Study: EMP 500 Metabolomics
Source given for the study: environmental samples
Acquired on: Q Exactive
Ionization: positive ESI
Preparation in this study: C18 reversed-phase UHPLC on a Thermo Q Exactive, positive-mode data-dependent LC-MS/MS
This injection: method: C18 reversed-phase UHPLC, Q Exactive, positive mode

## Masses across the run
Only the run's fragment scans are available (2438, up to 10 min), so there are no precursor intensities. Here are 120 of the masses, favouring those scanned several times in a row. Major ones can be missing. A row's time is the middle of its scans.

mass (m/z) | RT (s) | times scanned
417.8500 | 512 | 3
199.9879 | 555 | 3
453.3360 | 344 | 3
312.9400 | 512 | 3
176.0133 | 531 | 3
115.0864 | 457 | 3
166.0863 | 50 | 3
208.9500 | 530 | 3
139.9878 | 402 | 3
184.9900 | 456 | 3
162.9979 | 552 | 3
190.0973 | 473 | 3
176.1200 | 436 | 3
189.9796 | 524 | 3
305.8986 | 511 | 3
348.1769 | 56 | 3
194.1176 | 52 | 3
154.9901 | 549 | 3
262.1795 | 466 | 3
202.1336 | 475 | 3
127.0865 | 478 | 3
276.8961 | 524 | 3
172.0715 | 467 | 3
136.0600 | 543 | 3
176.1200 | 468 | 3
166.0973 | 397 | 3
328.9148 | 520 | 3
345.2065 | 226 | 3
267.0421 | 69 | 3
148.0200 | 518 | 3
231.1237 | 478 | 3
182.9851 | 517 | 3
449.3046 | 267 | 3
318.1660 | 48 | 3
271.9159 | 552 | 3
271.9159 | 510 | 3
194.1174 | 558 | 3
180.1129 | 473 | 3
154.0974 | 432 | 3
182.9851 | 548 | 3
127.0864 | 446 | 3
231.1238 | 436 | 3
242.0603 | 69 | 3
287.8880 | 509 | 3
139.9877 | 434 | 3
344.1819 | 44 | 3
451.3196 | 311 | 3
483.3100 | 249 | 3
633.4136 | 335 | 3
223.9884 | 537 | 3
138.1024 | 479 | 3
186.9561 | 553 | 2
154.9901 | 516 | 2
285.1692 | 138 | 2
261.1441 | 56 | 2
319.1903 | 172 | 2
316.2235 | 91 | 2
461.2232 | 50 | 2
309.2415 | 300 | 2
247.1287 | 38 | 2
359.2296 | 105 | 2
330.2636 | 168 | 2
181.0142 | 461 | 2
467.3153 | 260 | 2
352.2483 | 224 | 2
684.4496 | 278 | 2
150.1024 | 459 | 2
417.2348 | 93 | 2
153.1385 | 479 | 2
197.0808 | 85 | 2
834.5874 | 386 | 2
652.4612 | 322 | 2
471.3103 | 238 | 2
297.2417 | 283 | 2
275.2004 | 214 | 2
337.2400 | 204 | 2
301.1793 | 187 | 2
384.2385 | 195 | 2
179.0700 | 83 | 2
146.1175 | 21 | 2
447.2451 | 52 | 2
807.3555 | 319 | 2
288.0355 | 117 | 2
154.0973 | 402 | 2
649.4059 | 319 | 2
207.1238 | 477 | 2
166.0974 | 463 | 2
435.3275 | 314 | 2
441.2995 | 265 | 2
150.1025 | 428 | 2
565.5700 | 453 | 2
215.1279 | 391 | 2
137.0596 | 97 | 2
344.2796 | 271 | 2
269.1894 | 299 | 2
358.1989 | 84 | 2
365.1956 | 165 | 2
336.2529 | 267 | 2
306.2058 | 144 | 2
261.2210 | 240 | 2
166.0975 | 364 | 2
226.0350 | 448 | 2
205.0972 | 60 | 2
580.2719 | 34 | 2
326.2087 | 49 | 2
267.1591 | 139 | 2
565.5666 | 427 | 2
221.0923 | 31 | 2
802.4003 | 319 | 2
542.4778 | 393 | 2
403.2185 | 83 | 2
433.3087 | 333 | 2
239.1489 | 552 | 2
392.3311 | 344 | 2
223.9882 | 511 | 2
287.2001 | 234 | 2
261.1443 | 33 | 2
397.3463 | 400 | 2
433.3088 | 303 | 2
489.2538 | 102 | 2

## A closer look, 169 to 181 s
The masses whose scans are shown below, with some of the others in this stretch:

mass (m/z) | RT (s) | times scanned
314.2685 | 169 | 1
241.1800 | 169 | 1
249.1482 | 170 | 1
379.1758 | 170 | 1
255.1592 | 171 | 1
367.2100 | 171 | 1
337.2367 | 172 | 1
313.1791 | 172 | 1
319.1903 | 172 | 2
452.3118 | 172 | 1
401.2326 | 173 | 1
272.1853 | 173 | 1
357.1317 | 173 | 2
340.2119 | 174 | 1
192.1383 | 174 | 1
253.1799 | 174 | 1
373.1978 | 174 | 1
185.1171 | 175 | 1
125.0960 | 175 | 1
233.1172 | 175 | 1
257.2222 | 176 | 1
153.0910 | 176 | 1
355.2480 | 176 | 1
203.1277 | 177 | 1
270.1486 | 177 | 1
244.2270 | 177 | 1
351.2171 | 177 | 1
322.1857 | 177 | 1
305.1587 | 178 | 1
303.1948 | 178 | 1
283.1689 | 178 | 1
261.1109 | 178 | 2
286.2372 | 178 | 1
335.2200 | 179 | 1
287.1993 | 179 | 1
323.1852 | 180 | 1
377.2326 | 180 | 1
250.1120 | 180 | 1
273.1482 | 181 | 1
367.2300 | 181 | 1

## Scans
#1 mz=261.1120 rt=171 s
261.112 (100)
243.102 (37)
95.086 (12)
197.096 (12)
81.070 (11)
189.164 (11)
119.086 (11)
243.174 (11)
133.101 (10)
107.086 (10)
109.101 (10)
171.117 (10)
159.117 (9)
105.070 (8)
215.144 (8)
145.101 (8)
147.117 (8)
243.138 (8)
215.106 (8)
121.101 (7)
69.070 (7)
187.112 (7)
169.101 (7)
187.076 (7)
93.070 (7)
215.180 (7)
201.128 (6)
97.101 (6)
The ion is C15H17O4+. Confidence 0.99.
Peak formulas, by exact mass:
- 261.112 precursor
- 243.102 C15H15O3+ (H2O lost)
- 215.106 C14H15O2+ (CH2O2 lost)
- 197.096 C14H13O+ (CH2O2 + H2O lost)
- 187.112 C13H15O+ (C2H2O3 lost)
- 187.076 C12H11O2+ (C3H6O2 lost)
- 171.117 C13H15+ (C2H2O4 lost)
- 169.101 C13H13+ (C2H4O4 lost)
- 119.086 C9H11+ (C6H6O4 lost)
- 109.101 C8H13+ (C7H4O4 lost)
- 107.086 C8H11+ (C7H6O4 lost)
- 105.070 C8H9+ (C7H8O4 lost)
- 97.101 C7H13+ (C8H4O4 lost)
- 95.086 C7H11+ (C8H6O4 lost)
- 93.070 C7H9+ (C8H8O4 lost)
- 81.070 C6H9+ (C9H8O4 lost)
- 69.070 C5H9+ (C10H8O4 lost)

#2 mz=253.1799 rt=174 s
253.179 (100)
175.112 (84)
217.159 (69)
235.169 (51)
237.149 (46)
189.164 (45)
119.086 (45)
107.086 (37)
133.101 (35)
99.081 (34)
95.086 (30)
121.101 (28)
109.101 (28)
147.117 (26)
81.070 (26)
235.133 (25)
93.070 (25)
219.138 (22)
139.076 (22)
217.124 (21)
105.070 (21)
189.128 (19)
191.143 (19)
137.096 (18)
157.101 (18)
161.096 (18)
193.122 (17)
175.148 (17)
Likely formula C15H24O3 ([M+H]+, ion C15H25O3+). Confidence 0.85.
Peak formulas, by exact mass:
- 253.179 precursor
- 237.149 C14H21O3+ (CH4 lost)
- 235.169 C15H23O2+ (H2O lost)
- 219.138 C14H19O2+
- 217.159 C15H21O+ (2 H2O lost)
- 193.122 C12H17O2+ (C3H8O lost)
- 191.143 C13H19O+ (C2H6O2 lost)
- 189.164 C14H21+ (CH2O2 + H2O lost)
- 189.128 C13H17O+
- 175.148 C13H19+ (C2H6O3 lost)
- 175.112 C12H15O+
- 157.101 C12H13+
- 139.076 C8H11O2+ (C7H14O lost)
- 137.096 C9H13O+ (C6H12O2 lost)
- 119.086 C9H11+ (C6H14O3 lost)
- 109.101 C8H13+ (C7H12O3 lost)
- 107.086 C8H11+ (C7H14O3 lost)
- 105.070 C8H9+ (C7H16O3 lost)
- 99.081 C6H11O+ (C9H14O2 lost)
- 95.086 C7H11+ (C8H14O3 lost)
- 93.070 C7H9+ (C8H16O3 lost)
- 81.070 C6H9+ (C9H16O3 lost)

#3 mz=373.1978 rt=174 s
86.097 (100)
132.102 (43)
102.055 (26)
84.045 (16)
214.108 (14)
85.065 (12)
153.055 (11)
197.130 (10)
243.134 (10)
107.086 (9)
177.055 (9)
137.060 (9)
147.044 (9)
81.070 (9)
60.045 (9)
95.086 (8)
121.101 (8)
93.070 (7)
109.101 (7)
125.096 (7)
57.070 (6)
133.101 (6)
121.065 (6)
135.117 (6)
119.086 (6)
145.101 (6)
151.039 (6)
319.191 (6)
Best ion formula, uncertain: C17H29N2O7+. This scan alone may not settle the call. Confidence 0.60.
Peak formulas, by exact mass:
- 243.134 C11H19N2O4+ (C6H10O3 lost)
- 214.108 C10H16NO4+ (C7H13NO3 lost)
- 197.130 C10H17N2O2+ (C7H12O5 lost)
- 177.055 C10H9O3+
- 153.055 C8H9O3+
- 151.039 C8H7O3+
- 147.044 C9H7O2+
- 137.060 C8H9O2+
- 132.102 C6H14NO2+
- 125.096 C8H13O+
- 121.065 C8H9O+
- 119.086 C9H11+
- 109.101 C8H13+
- 107.086 C8H11+
- 102.055 C4H8NO2+
- 95.086 C7H11+
- 93.070 C7H9+
- 86.097 C5H12N+
- 85.065 C5H9O+
- 84.045 C4H6NO+
- 81.070 C6H9+
- 60.045 C2H6NO+
- 57.070 C4H9+

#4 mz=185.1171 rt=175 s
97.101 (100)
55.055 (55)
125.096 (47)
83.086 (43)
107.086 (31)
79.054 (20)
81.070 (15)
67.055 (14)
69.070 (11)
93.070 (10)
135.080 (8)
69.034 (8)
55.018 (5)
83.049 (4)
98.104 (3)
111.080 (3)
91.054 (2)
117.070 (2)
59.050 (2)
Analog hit: Azelaic acid | O=C(O)CCCCCCCC(=O)O | [M+H-H2O]+ | delta +14.0157 | +CH2. That gives C10H17O3+. Reads as one more CH2 (methylated form or homolog). The link is tentative.
Peak formulas, by exact mass:
- 135.080 C9H11O+
- 125.096 C8H13O+ (C2H4O2 lost)
- 111.080 C7H11O+ (C3H6O2 lost)
- 107.086 C8H11+ (C2H6O3 lost)
- 97.101 C7H13+ (C3H4O3 lost)
- 93.070 C7H9+ (C3H8O3 lost)
- 91.054 C7H7+
- 83.086 C6H11+ (C4H6O3 lost)
- 83.049 C5H7O+ (C5H10O2 lost)
- 81.070 C6H9+ (C4H8O3 lost)
- 79.054 C6H7+ (C4H10O3 lost)
- 69.070 C5H9+ (C5H8O3 lost)
- 69.034 C4H5O+ (C6H12O2 lost)
- 67.055 C5H7+ (C5H10O3 lost)
- 59.050 C3H7O+ (C7H10O2 lost)
- 55.055 C4H7+ (C6H10O3 lost)
- 55.018 C3H3O+ (C7H14O2 lost)

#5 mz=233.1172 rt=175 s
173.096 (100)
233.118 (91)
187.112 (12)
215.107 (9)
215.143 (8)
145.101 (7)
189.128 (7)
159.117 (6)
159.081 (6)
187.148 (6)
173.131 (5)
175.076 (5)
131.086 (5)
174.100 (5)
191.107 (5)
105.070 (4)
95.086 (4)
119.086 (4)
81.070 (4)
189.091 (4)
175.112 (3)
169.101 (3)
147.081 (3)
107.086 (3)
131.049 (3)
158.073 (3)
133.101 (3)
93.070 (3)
The ion is C14H17O3+. This scan alone may not settle the call. Confidence 0.98.
Peak formulas, by exact mass:
- 233.118 precursor
- 215.107 C14H15O2+ (H2O lost)
- 191.107 C12H15O2+ (C2H2O lost)
- 189.128 C13H17O+ (CO2 lost)
- 187.112 C13H15O+ (CH2O2 lost)
- 175.076 C11H11O2+ (C3H6O lost)
- 173.096 C12H13O+ (C2H4O2 lost)
- 159.081 C11H11O+ (C3H6O2 lost)
- 131.086 C10H11+ (C4H6O3 lost)

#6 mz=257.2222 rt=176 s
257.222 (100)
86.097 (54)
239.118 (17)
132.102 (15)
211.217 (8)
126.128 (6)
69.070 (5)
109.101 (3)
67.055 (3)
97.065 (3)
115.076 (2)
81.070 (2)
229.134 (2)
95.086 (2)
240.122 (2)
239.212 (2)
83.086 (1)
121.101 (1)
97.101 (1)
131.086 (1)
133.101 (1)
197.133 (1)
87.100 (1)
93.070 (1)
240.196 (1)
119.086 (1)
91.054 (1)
Likely formula C14H28N2O2 ([M+H]+, ion C14H29N2O2+). Confidence 0.91. Likely class: Carboxylic acids and derivatives.
Peak formulas, by exact mass:
- 257.222 precursor
- 211.217 C13H27N2+ (CH2O2 lost)
- 132.102 C6H14NO2+ (C8H15N lost)
- 126.128 C8H16N+ (C6H13NO2 lost)
- 115.076 C6H11O2+ (C8H18N2 lost)
- 109.101 C8H13+ (C6H16N2O2 lost)
- 97.065 C6H9O+ (C8H20N2O lost)
- 86.097 C5H12N+ (C9H17NO2 lost)
- 69.070 C5H9+ (C9H20N2O2 lost)
- 67.055 C5H7+ (C9H22N2O2 lost)

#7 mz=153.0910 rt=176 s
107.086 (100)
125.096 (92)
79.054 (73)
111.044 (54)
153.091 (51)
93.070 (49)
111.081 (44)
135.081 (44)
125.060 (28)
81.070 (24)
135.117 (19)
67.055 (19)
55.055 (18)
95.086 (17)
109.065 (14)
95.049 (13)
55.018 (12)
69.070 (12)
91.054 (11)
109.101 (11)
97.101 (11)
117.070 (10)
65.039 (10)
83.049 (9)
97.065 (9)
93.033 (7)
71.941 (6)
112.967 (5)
The ion is C9H13O2+. Possibly formed in the source. Confidence 1.00.
Peak formulas, by exact mass:
- 153.091 precursor
- 135.081 C9H11O+ (H2O lost)
- 125.096 C8H13O+ (CO lost)
- 125.060 C7H9O2+ (C2H4 lost)
- 117.070 C9H9+ (2 H2O lost)
- 111.081 C7H11O+ (C2H2O lost)
- 111.044 C6H7O2+ (C3H6 lost)
- 109.101 C8H13+ (CO2 lost)
- 109.065 C7H9O+ (C2H4O lost)
- 107.086 C8H11+ (CH2O2 lost)
- 97.101 C7H13+ (C2O2 lost)
- 97.065 C6H9O+ (C3H4O lost)
- 95.086 C7H11+ (C2H2O2 lost)
- 95.049 C6H7O+ (C3H6O lost)
- 93.070 C7H9+ (C2H4O2 lost)
- 93.033 C6H5O+ (C3H8O lost)
- 91.054 C7H7+ (C2H6O2 lost)
- 83.049 C5H7O+ (C4H6O lost)
- 81.070 C6H9+ (C3H4O2 lost)
- 79.054 C6H7+ (C3H6O2 lost)
- 69.070 C5H9+ (C4H4O2 lost)
- 67.055 C5H7+ (C4H6O2 lost)
- 65.039 C5H5+ (C4H8O2 lost)
- 55.055 C4H7+ (C5H6O2 lost)
- 55.018 C3H3O+ (C6H10O lost)

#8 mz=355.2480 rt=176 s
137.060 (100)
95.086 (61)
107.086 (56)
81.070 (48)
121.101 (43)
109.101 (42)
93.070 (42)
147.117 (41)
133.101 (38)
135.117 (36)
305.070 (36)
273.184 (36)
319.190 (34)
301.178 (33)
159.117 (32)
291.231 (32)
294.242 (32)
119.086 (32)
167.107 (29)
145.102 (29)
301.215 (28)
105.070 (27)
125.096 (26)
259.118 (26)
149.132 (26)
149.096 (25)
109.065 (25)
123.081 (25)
Likely formula C20H34O5 ([M+H]+, ion C20H35O5+). Confidence 0.86.
Peak formulas, by exact mass:
- 301.215 C20H29O2+ (3 H2O lost)
- 291.231 C19H31O2+ (CH2O2 + H2O lost)
- 273.184 C18H25O2+
- 167.107 C10H15O2+ (C10H20O3 lost)
- 149.132 C11H17+
- 149.096 C10H13O+
- 137.060 C8H9O2+
- 125.096 C8H13O+
- 123.081 C8H11O+
- 119.086 C9H11+
- 109.101 C8H13+
- 109.065 C7H9O+
- 107.086 C8H11+
- 105.070 C8H9+
- 95.086 C7H11+
- 93.070 C7H9+
- 81.070 C6H9+

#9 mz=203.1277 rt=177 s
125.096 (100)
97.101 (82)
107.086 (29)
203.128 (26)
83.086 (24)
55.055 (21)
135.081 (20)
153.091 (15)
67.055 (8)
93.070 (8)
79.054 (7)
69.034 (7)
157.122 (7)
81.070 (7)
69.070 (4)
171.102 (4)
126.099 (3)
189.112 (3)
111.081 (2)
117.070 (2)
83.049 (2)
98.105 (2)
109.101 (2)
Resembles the [M+H]+ spectrum of Azelaic acid (O=C(O)CCCCCCCC(=O)O, m/z 189.1121); the precursor differs by +CH2. Ion C10H19O4+, neutral C10H18O4. Likely change: one more CH2 (methylated form or homolog).
Peak formulas, by exact mass:
- 203.128 precursor
- 189.112 C9H17O4+ (CH2 lost)
- 171.102 C9H15O3+ (CH4O lost)
- 157.122 C9H17O2+ (CH2O2 lost)
- 153.091 C9H13O2+
- 135.081 C9H11O+
- 125.096 C8H13O+ (C2H6O3 lost)
- 117.070 C9H9+
- 111.081 C7H11O+ (C3H8O3 lost)
- 109.101 C8H13+ (C2H6O4 lost)
- 107.086 C8H11+
- 97.101 C7H13+ (C3H6O4 lost)
- 93.070 C7H9+
- 83.086 C6H11+ (C4H8O4 lost)
- 83.049 C5H7O+ (C5H12O3 lost)
- 81.070 C6H9+ (C4H10O4 lost)
- 79.054 C6H7+
- 69.070 C5H9+ (C5H10O4 lost)
- 69.034 C4H5O+ (C6H14O3 lost)
- 67.055 C5H7+ (C5H12O4 lost)
- 55.055 C4H7+ (C6H12O4 lost)

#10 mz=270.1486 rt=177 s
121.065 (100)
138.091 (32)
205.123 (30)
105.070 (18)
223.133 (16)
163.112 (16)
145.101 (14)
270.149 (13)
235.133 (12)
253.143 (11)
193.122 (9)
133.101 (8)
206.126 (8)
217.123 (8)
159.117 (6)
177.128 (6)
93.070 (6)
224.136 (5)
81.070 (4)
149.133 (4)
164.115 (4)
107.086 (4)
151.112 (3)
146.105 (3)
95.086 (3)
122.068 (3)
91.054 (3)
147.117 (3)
Tentatively the lipid FA 9:4 amide of tyramine (C17H19NO2, [M+H]+). Confidence 0.55.
Peak formulas, by exact mass:
- 270.149 precursor
- 217.123 C14H17O2+ (C3H3N lost)
- 205.123 C13H17O2+ (C4H3N lost)
- 193.122 C12H17O2+ (C5H3N lost)
- 177.128 C12H17O+ (C5H3NO lost)
- 163.112 C11H15O+ (C6H5NO lost)
- 149.133 C11H17+ (C6H3NO2 lost)
- 138.091 C8H12NO+ (C9H8O lost)
- 121.065 C8H9O+ (C9H11NO lost)
- 105.070 C8H9+ (C9H11NO2 lost)
- 93.070 C7H9+ (C10H11NO2 lost)
- 81.070 C6H9+ (C11H11NO2 lost)

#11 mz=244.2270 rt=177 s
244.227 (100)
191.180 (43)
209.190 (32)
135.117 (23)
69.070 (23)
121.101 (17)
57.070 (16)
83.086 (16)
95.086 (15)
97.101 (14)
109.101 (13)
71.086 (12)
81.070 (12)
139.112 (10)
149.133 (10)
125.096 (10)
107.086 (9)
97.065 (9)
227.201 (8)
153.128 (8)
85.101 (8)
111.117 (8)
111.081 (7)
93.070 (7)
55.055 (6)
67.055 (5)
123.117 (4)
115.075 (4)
The ion is C14H30NO2+. Confidence 1.00. Likely class: Fatty Acyls.
Peak formulas, by exact mass:
- 244.227 precursor
- 227.201 C14H27O2+ (NH3 lost)
- 209.190 C14H25O+ (H2O + NH3 lost)
- 191.180 C14H23+ (2 H2O + NH3 lost)
- 149.133 C11H17+
- 125.096 C8H13O+
- 123.117 C9H15+
- 115.075 C6H11O2+ (C8H19N lost)
- 111.117 C8H15+ (C6H15NO2 lost)
- 111.081 C7H11O+
- 109.101 C8H13+
- 107.086 C8H11+
- 97.101 C7H13+ (C7H17NO2 lost)
- 97.065 C6H9O+
- 95.086 C7H11+
- 93.070 C7H9+
- 85.101 C6H13+ (C8H17NO2 lost)
- 83.086 C6H11+ (C8H19NO2 lost)
- 81.070 C6H9+
- 71.086 C5H11+ (C9H19NO2 lost)
- 69.070 C5H9+ (C9H21NO2 lost)
- 67.055 C5H7+
- 57.070 C4H9+ (C10H21NO2 lost)
- 55.055 C4H7+ (C10H23NO2 lost)

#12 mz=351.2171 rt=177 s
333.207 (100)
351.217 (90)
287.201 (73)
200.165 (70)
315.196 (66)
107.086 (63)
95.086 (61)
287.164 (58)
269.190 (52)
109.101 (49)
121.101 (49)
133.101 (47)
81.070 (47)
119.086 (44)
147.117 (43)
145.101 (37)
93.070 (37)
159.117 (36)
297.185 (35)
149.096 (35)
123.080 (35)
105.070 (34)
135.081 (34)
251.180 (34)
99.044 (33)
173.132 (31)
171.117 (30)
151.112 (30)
Likely formula C20H30O5 ([M+H]+, ion C20H31O5+). Confidence 0.88.
Peak formulas, by exact mass:
- 351.217 precursor
- 333.207 C20H29O4+ (H2O lost)
- 315.196 C20H27O3+ (2 H2O lost)
- 297.185 C20H25O2+ (3 H2O lost)
- 287.201 C19H27O2+ (CH2O2 + H2O lost)
- 287.164 C18H23O3+
- 269.190 C19H25O+
- 251.180 C19H23+
- 173.132 C13H17+ (C7H14O5 lost)
- 171.117 C13H15+ (C7H16O5 lost)
- 151.112 C10H15O+
- 149.096 C10H13O+
- 135.081 C9H11O+
- 123.080 C8H11O+
- 119.086 C9H11+
- 109.101 C8H13+
- 107.086 C8H11+
- 105.070 C8H9+
- 99.044 C5H7O2+
- 95.086 C7H11+
- 93.070 C7H9+
- 81.070 C6H9+

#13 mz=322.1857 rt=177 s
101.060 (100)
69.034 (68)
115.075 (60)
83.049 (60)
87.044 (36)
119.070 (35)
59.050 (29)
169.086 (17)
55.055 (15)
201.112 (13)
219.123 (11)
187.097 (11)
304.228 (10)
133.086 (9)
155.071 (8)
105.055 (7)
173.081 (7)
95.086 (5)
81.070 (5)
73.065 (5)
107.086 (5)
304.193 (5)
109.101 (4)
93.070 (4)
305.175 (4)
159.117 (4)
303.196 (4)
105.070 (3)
Likely formula C14H24O7 ([M+NH4]+, ion C14H28NO7+). Confidence 0.98. Likely class: Carboxylic acids and derivatives.
Peak formulas, by exact mass:
- 219.123 C10H19O5+ (C4H9NO2 lost)
- 201.112 C10H17O4+ (C4H11NO3 lost)
- 187.097 C9H15O4+ (C5H13NO3 lost)
- 173.081 C8H13O4+ (C6H15NO3 lost)
- 169.086 C9H13O3+
- 155.071 C8H11O3+
- 119.070 C5H11O3+
- 115.075 C6H11O2+
- 109.101 C8H13+
- 107.086 C8H11+
- 105.055 C4H9O3+
- 101.060 C5H9O2+
- 95.086 C7H11+
- 87.044 C4H7O2+
- 83.049 C5H7O+
- 81.070 C6H9+
- 73.065 C4H9O+
- 69.034 C4H5O+
- 59.050 C3H7O+
- 55.055 C4H7+
Structure candidates for C14H24O7 [M+NH4]+, most likely first:
- COC(=O)CC(C)OC(=O)CC(C)OC(=O)CC(C)OC 14%
- CCC(CC(=O)OC(C)CC(=O)OC)OC(=O)CC(C)O (in silico) 3%
- not listed 83%

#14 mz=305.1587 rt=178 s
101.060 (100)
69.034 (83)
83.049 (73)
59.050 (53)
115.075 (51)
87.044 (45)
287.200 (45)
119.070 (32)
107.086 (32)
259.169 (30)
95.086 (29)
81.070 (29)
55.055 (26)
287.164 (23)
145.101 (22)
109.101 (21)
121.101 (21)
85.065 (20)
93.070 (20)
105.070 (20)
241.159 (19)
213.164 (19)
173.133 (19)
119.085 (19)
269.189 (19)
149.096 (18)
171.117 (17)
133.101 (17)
Elutes with scan 13, and the two masses fit one molecule, C14H24O7, as [M+NH4]+ there and [M+H]+ here. So this ion is probably C14H25O7+.
Peak formulas, by exact mass:
- 173.133 C13H17+
- 171.117 C13H15+
- 149.096 C10H13O+
- 119.085 C9H11+
- 119.070 C5H11O3+ (C9H14O4 lost)
- 115.075 C6H11O2+ (C8H14O5 lost)
- 109.101 C8H13+ (C6H12O7 lost)
- 107.086 C8H11+ (C6H14O7 lost)
- 105.070 C8H9+
- 101.060 C5H9O2+
- 95.086 C7H11+
- 93.070 C7H9+
- 87.044 C4H7O2+
- 85.065 C5H9O+
- 83.049 C5H7O+
- 81.070 C6H9+
- 69.034 C4H5O+
- 59.050 C3H7O+
- 55.055 C4H7+

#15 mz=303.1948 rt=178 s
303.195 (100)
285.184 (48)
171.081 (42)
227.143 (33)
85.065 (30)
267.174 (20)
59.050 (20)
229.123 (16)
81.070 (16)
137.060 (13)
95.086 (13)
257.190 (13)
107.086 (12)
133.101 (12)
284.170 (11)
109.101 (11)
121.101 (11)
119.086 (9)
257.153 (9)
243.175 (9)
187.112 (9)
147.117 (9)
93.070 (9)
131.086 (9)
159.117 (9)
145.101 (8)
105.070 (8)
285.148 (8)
The ion is C19H27O3+. Confidence 1.00.
Peak formulas, by exact mass:
- 303.195 precursor
- 285.184 C19H25O2+ (H2O lost)
- 267.174 C19H23O+ (2 H2O lost)
- 257.190 C18H25O+ (CH2O2 lost)
- 257.153 C17H21O2+ (C2H6O lost)
- 243.175 C17H23O+ (C2H4O2 lost)
- 229.123 C15H17O2+ (C4H10O lost)
- 227.143 C16H19O+ (C3H8O2 lost)
- 187.112 C13H15O+ (C6H12O2 lost)
- 171.081 C12H11O+ (C7H16O2 lost)
- 137.060 C8H9O2+ (C11H18O lost)
- 131.086 C10H11+ (C9H16O3 lost)
- 119.086 C9H11+ (C10H16O3 lost)
- 109.101 C8H13+ (C11H14O3 lost)
- 107.086 C8H11+ (C11H16O3 lost)
- 105.070 C8H9+ (C11H18O3 lost)
- 95.086 C7H11+
- 93.070 C7H9+
- 85.065 C5H9O+
- 81.070 C6H9+
- 59.050 C3H7O+

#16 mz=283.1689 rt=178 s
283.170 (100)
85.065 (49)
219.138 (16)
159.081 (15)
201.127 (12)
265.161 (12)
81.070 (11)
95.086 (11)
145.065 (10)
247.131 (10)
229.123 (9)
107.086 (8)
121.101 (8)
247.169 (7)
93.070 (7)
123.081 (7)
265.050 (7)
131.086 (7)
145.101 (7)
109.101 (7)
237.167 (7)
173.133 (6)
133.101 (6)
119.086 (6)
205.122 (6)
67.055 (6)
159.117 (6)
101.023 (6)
The ion is C19H23O2+. Confidence 0.99.
Peak formulas, by exact mass:
- 283.170 precursor
- 229.123 C15H17O2+ (C4H6 lost)
- 219.138 C14H19O2+ (C5H4 lost)
- 205.122 C13H17O2+ (C6H6 lost)
- 201.127 C14H17O+ (C5H6O lost)
- 173.133 C13H17+ (C6H6O2 lost)
- 159.081 C11H11O+ (C8H12O lost)
- 145.065 C10H9O+ (C9H14O lost)
- 131.086 C10H11+ (C9H12O2 lost)
- 123.081 C8H11O+ (C11H12O lost)
- 119.086 C9H11+ (C10H12O2 lost)
- 109.101 C8H13+ (C11H10O2 lost)
- 107.086 C8H11+ (C11H12O2 lost)
- 95.086 C7H11+ (C12H12O2 lost)
- 93.070 C7H9+ (C12H14O2 lost)
- 85.065 C5H9O+ (C14H14O lost)
- 81.070 C6H9+
- 67.055 C5H7+

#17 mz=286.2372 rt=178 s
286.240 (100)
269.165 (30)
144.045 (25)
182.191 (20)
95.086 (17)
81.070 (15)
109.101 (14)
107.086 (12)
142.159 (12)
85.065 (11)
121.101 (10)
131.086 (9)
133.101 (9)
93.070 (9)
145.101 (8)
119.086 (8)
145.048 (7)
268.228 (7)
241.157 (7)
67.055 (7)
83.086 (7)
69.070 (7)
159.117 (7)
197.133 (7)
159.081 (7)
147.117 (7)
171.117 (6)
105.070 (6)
Mass differences fit H2O to 268.228. Small ions: 142.159 C9H20N+, 109.101 C8H13+, 95.086 C7H11+, 85.065 C5H9O+, 83.086 C6H11+, 81.070 C6H9+, 69.070 C5H9+, 67.055 C5H7+.

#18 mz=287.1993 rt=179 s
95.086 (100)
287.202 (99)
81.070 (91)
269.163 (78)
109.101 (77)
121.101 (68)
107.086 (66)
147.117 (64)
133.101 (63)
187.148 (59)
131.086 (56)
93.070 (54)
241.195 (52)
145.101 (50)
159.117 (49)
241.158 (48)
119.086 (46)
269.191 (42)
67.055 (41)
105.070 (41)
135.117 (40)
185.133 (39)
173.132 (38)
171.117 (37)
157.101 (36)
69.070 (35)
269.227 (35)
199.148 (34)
The ion is C19H27O2+. Confidence 1.00.
Peak formulas, by exact mass:
- 287.202 precursor
- 269.191 C19H25O+ (H2O lost)
- 241.195 C18H25+ (CH2O2 lost)
- 241.158 C17H21O+ (C2H6O lost)
- 199.148 C15H19+ (C4H8O2 lost)
- 187.148 C14H19+ (C5H8O2 lost)
- 185.133 C14H17+ (C5H10O2 lost)
- 173.132 C13H17+ (C6H10O2 lost)
- 171.117 C13H15+ (C6H12O2 lost)
- 157.101 C12H13+ (C7H14O2 lost)
- 131.086 C10H11+ (C9H16O2 lost)
- 119.086 C9H11+ (C10H16O2 lost)
- 109.101 C8H13+ (C11H14O2 lost)
- 107.086 C8H11+ (C11H16O2 lost)
- 105.070 C8H9+ (C11H18O2 lost)
- 95.086 C7H11+ (C12H16O2 lost)
- 93.070 C7H9+ (C12H18O2 lost)
- 81.070 C6H9+
- 69.070 C5H9+
- 67.055 C5H7+

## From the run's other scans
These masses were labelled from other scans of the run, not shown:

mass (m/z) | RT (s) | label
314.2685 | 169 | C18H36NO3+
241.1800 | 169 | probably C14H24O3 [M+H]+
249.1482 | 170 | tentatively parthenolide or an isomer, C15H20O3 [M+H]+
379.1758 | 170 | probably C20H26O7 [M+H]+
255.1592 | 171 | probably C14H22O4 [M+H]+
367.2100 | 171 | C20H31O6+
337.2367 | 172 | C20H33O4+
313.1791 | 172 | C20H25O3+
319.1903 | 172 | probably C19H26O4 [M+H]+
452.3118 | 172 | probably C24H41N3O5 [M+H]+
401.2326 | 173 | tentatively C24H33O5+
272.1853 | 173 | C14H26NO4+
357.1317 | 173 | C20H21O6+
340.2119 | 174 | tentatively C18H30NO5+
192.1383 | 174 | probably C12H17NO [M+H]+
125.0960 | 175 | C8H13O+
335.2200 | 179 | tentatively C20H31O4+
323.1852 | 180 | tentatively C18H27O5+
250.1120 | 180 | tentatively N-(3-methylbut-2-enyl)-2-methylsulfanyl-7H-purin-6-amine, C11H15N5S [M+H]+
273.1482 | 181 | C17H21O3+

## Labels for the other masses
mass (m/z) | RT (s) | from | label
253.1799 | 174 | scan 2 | probably C15H24O3 [M+H]+
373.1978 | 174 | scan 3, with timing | tentatively C17H29N2O7+, though it may just be [M+Na]+ of the molecule that gives 351.2171 (C20H30O5)
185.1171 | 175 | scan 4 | C10H17O3+
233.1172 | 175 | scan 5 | probably C14H17O3+
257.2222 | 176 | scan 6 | probably C14H28N2O2 [M+H]+
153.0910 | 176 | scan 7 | C9H13O2+
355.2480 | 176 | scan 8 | probably C20H34O5 [M+H]+
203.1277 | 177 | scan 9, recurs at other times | probably C10H18O4 [M+H]+ (perhaps background, or a peak's tail)
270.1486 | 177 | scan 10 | tentatively FA 9:4 amide of tyramine, C17H19NO2 [M+H]+
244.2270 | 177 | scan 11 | C14H30NO2+
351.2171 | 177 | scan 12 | probably C20H30O5 [M+H]+
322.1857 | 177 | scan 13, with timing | probably [M+NH4]+ of the molecule that gives 305.1587 (C14H24O7)
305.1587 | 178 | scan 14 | probably C14H24O7 [M+H]+
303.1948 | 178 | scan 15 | C19H27O3+
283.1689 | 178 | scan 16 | C19H23O2+
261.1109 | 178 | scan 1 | C15H17O4+
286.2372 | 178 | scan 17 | unknown
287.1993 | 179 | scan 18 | C19H27O2+
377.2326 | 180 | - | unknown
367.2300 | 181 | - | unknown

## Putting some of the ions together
- At 178 s, 2 masses probably come from one molecule, C14H24O7: 305.1587 [M+H]+ and 322.1857 [M+NH4]+.